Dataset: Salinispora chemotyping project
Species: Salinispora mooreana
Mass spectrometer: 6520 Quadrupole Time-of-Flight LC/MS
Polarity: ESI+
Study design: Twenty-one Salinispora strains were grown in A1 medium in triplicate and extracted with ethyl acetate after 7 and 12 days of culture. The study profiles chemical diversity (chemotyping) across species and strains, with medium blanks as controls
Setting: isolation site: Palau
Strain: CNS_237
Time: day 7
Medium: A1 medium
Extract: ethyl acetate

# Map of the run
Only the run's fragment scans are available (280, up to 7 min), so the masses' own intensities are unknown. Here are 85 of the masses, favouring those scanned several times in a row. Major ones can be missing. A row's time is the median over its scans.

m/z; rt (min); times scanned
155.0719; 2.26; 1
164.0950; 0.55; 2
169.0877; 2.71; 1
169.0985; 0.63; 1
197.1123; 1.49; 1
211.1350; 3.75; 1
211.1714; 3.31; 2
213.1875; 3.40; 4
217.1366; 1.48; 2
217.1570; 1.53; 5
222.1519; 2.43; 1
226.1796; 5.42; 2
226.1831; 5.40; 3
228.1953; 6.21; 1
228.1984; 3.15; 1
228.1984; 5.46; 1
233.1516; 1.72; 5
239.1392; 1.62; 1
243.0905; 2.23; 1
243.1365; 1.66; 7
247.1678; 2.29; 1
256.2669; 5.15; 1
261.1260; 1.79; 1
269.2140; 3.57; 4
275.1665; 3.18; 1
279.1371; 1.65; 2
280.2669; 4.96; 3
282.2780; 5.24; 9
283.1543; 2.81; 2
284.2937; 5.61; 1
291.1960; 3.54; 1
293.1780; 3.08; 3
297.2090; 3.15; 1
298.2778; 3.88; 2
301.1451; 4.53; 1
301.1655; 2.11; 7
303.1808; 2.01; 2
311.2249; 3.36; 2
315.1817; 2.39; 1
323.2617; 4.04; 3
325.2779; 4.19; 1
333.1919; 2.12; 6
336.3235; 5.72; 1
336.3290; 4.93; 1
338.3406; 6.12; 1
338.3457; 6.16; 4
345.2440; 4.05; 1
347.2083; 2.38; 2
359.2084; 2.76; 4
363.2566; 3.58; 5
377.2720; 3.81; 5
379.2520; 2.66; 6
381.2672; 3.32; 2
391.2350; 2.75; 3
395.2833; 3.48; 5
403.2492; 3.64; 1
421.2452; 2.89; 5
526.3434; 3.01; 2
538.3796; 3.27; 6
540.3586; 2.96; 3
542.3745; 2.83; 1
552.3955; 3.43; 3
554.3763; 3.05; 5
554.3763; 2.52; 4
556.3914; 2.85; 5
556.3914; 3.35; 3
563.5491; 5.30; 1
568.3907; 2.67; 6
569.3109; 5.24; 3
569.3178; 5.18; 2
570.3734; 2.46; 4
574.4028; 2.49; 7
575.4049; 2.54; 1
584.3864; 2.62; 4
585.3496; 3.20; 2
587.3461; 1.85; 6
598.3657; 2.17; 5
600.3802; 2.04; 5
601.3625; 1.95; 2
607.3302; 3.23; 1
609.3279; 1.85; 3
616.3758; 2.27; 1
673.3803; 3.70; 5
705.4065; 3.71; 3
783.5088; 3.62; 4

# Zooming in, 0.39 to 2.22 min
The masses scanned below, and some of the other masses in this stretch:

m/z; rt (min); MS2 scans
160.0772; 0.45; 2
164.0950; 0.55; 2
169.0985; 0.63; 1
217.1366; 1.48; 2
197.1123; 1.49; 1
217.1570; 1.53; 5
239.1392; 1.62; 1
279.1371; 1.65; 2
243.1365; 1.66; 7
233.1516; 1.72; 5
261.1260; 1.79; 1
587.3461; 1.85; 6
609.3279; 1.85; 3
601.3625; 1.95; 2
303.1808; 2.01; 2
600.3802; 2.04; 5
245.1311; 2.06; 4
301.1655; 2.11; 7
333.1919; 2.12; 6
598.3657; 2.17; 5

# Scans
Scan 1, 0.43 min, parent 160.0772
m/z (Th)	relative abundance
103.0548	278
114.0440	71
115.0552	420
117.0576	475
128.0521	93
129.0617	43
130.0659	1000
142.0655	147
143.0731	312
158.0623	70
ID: Assigned product ions: 142.0655 C10H8N+, 130.0659 C9H8N+, 115.0552 C9H7+, 103.0548 C8H7+. Likely formula C10H9NO ([M+H]+, ion C10H10NO+). (p = 0.98)

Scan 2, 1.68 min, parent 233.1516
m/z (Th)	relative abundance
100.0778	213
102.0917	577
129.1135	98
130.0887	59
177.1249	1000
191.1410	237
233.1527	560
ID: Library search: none. No confident formula. Precursor loses C2H2O to 191.1410. Fragments with one fitting formula: 102.0917 C5H12NO+.

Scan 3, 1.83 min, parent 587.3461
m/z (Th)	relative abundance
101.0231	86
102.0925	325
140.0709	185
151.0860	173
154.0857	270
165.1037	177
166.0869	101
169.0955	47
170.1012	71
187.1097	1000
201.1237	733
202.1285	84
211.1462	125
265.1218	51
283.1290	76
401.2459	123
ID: [M+H]+ of C26H46N6O9, probably desmethylenylnocardamine, O=C1CCC(=O)N(O)CCCCCNC(=O)CCC(=O)N(O)CCCCNC(=O)CCC(=O)N(O)CCCCCN1. A better scan would help confirm this. (p = 0.85).
Structure candidates for C26H46N6O9 [M+H]+, most likely first:
desmethylenylnocardamine, O=C1CCC(=O)N(O)CCCCCNC(=O)CCC(=O)N(O)CCCCNC(=O)CCC(=O)N(O)CCCCCN1: 85%
not listed: 15%

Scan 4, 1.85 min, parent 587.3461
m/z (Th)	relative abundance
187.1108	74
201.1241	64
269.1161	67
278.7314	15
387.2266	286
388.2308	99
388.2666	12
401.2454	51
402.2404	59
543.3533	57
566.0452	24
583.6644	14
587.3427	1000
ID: Tentatively desmethylenylnocardamine, O=C1CCC(=O)N(O)CCCCCNC(=O)CCC(=O)N(O)CCCCNC(=O)CCC(=O)N(O)CCCCCN1 (C26H46N6O9, [M+H]+). A better scan would help confirm this. (p = 0.70).
Structure candidates for C26H46N6O9 [M+H]+, most likely first:
desmethylenylnocardamine, O=C1CCC(=O)N(O)CCCCCNC(=O)CCC(=O)N(O)CCCCNC(=O)CCC(=O)N(O)CCCCCN1: 70%
not listed: 30%

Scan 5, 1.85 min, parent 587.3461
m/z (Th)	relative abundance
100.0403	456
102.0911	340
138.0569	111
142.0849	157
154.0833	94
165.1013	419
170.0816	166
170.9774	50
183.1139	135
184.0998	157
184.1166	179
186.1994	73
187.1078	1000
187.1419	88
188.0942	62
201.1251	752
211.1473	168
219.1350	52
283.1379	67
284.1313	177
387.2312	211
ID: [M+H]+ of C26H46N6O9, probably desmethylenylnocardamine, O=C1CCC(=O)N(O)CCCCCNC(=O)CCC(=O)N(O)CCCCNC(=O)CCC(=O)N(O)CCCCCN1. A better scan would help confirm this. (p = 0.70).
Structure candidates for C26H46N6O9 [M+H]+, most likely first:
desmethylenylnocardamine, O=C1CCC(=O)N(O)CCCCCNC(=O)CCC(=O)N(O)CCCCNC(=O)CCC(=O)N(O)CCCCCN1: 70%
not listed: 30%

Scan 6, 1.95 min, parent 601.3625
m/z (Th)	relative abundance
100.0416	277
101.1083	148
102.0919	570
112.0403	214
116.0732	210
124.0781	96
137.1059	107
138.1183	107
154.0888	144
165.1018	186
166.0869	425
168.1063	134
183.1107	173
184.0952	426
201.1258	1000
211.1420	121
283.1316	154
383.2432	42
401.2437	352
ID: Fragment formulas: 383.2432 C21H35O6+, 166.0869 C9H12NO2+, 165.1018 C9H13N2O+, 137.1059 C8H13N2+, 102.0919 C5H12NO+, 101.1083 C5H13N2+. C27H48N6O9, seen as [M+H]+; assigned to deferrioxamine E, O=C1CCC(O)=NCCCCCN(O)C(=O)CCC(O)=NCCCCCN(O)C(=O)CCC(O)=NCCCCCN1O. (p = 0.91). Likely class: Macrolactams.
Structure candidates for C27H48N6O9 [M+H]+, most likely first:
deferrioxamine E, O=C1CCC(O)=NCCCCCN(O)C(=O)CCC(O)=NCCCCCN(O)C(=O)CCC(O)=NCCCCCN1O: 91%
not listed: 9%

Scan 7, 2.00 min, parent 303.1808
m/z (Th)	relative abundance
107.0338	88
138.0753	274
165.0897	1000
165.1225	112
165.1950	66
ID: Ion formula probably C11H23N6O4+. A better scan would help confirm this. (p = 0.79)

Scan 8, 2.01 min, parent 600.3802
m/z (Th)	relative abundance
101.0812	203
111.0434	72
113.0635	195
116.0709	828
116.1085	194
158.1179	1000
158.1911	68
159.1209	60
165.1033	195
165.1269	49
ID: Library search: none. No confident formula. Fragments with one fitting formula: 158.1911 C10H24N+, 158.1179 C8H16NO2+, 116.0709 C5H10NO2+, 101.0812 C3H9N4+.

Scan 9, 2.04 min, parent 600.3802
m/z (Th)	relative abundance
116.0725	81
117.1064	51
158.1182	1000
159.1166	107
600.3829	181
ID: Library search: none. No confident formula. Fragments with one fitting formula: 159.1166 C12H15+, 158.1182 C8H16NO2+.

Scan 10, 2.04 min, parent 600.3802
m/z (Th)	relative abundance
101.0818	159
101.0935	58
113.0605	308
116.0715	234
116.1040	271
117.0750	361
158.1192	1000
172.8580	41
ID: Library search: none. No confident formula. Fragments with one fitting formula: 116.0715 C5H10NO2+, 113.0605 C6H9O2+.

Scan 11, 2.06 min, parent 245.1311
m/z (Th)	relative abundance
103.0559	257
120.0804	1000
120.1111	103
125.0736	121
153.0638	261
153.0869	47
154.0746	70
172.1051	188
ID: [M+H]+ of C14H16N2O2; a weak lead is cyclo(L-Phe-D-Pro), O=C1NC(Cc2ccccc2)C(=O)N2CCCC12 or something close to it. (p = 0.58) Likely class: Carboxylic acids and derivatives. A better scan would help confirm this.

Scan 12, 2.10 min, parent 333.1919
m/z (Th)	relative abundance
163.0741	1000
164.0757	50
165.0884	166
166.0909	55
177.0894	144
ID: Likely formula C12H24N6O5 ([M+H]+, ion C12H25N6O5+). A better scan would help confirm this. (p = 0.90).
Structure candidates for C12H24N6O5 [M+H]+, most likely first:
COCN(COC)c1nc(NCO)nc(N(COC)COC)n1: 42%
COCNc1nc(N(CO)COC)nc(N(COC)COC)n1: 27%
not listed: 31%

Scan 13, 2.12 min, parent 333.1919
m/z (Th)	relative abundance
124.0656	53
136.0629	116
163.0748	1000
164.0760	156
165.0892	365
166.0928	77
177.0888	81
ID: Likely formula C12H24N6O5 ([M+H]+, ion C12H25N6O5+). A better scan would help confirm this. (p = 0.90).
Structure candidates for C12H24N6O5 [M+H]+, most likely first:
COCN(COC)c1nc(NCO)nc(N(COC)COC)n1: 38%
COCNc1nc(N(CO)COC)nc(N(COC)COC)n1: 24%
not listed: 38%

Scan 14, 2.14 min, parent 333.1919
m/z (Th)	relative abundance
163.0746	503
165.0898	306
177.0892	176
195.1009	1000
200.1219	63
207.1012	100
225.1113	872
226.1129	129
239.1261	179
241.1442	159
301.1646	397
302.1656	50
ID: Likely formula C12H24N6O5 ([M+H]+, ion C12H25N6O5+). (p = 0.95).
Structure candidates for C12H24N6O5 [M+H]+, most likely first:
COCN(COC)c1nc(NCO)nc(N(COC)COC)n1: 47%
COCNc1nc(N(CO)COC)nc(N(COC)COC)n1: 30%
not listed: 23%

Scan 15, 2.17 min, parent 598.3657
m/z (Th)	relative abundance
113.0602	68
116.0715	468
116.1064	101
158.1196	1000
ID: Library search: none. No confident formula. Fragments with one fitting formula: 116.0715 C5H10NO2+, 113.0602 C6H9O2+.

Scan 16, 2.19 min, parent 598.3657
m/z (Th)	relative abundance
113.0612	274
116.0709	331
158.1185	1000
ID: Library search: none. No confident formula. Fragments with one fitting formula: 158.1185 C8H16NO2+, 116.0709 C5H10NO2+.

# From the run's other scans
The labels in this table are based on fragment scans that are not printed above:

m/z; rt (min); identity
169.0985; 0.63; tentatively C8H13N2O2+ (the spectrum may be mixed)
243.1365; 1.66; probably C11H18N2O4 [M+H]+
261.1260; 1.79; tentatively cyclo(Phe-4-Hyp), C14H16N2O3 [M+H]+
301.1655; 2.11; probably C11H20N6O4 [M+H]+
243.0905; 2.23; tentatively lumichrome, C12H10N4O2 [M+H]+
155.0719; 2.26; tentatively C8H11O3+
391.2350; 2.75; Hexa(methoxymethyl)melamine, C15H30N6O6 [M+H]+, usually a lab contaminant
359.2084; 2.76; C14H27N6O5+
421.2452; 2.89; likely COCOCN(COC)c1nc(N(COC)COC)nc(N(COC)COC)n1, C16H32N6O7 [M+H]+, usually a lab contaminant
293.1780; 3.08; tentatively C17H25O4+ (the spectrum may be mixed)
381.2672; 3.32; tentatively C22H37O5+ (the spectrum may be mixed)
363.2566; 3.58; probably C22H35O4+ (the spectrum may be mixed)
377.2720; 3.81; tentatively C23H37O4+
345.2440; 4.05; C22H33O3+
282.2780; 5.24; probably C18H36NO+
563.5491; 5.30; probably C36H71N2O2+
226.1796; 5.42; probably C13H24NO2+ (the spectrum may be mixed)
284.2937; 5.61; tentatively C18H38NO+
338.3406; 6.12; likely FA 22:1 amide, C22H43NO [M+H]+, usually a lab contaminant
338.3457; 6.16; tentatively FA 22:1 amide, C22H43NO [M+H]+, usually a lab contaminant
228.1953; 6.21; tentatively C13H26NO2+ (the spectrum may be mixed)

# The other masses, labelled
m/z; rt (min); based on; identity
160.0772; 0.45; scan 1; probably C10H9NO [M+H]+
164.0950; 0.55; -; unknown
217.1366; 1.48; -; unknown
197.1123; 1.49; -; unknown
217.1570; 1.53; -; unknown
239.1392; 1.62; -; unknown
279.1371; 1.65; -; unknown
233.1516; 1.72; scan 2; unknown
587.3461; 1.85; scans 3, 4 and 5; likely desmethylenylnocardamine, C26H46N6O9 [M+H]+
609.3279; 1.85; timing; probably [M+Na]+ of the molecule that gives 587.3461 (likely desmethylenylnocardamine)
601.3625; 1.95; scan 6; deferrioxamine E, C27H48N6O9 [M+H]+
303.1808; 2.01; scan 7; tentatively C11H23N6O4+
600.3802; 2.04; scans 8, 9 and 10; unknown
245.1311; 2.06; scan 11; tentatively cyclo(L-Phe-D-Pro) or an isomer, C14H16N2O2 [M+H]+
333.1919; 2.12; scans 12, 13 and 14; probably C12H24N6O5 [M+H]+
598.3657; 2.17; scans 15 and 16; unknown
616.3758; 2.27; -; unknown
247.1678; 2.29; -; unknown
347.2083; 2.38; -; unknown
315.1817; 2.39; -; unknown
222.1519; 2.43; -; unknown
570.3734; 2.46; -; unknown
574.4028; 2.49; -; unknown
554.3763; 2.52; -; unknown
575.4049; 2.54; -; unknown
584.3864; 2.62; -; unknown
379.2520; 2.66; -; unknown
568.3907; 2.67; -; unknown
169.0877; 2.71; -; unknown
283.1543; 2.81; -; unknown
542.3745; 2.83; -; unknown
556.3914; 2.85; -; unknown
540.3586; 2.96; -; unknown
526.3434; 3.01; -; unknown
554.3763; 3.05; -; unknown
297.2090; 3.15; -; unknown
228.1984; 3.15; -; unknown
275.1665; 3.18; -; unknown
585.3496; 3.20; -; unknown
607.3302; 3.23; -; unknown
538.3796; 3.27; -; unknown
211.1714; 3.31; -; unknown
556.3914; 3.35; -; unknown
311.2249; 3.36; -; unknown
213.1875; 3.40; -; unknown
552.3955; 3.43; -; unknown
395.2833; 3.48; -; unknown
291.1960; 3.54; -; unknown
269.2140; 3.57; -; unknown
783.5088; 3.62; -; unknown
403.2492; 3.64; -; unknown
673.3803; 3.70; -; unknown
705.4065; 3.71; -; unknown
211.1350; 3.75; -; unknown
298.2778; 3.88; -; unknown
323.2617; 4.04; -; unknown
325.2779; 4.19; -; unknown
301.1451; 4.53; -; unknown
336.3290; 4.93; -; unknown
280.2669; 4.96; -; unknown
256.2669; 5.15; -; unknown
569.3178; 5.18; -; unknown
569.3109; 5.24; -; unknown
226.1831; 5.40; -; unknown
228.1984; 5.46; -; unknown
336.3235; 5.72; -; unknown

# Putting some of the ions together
- At 1.85 min, 2 masses probably come from one molecule, likely desmethylenylnocardamine (C26H46N6O9): 587.3461 [M+H]+ and 609.3279 [M+Na]+.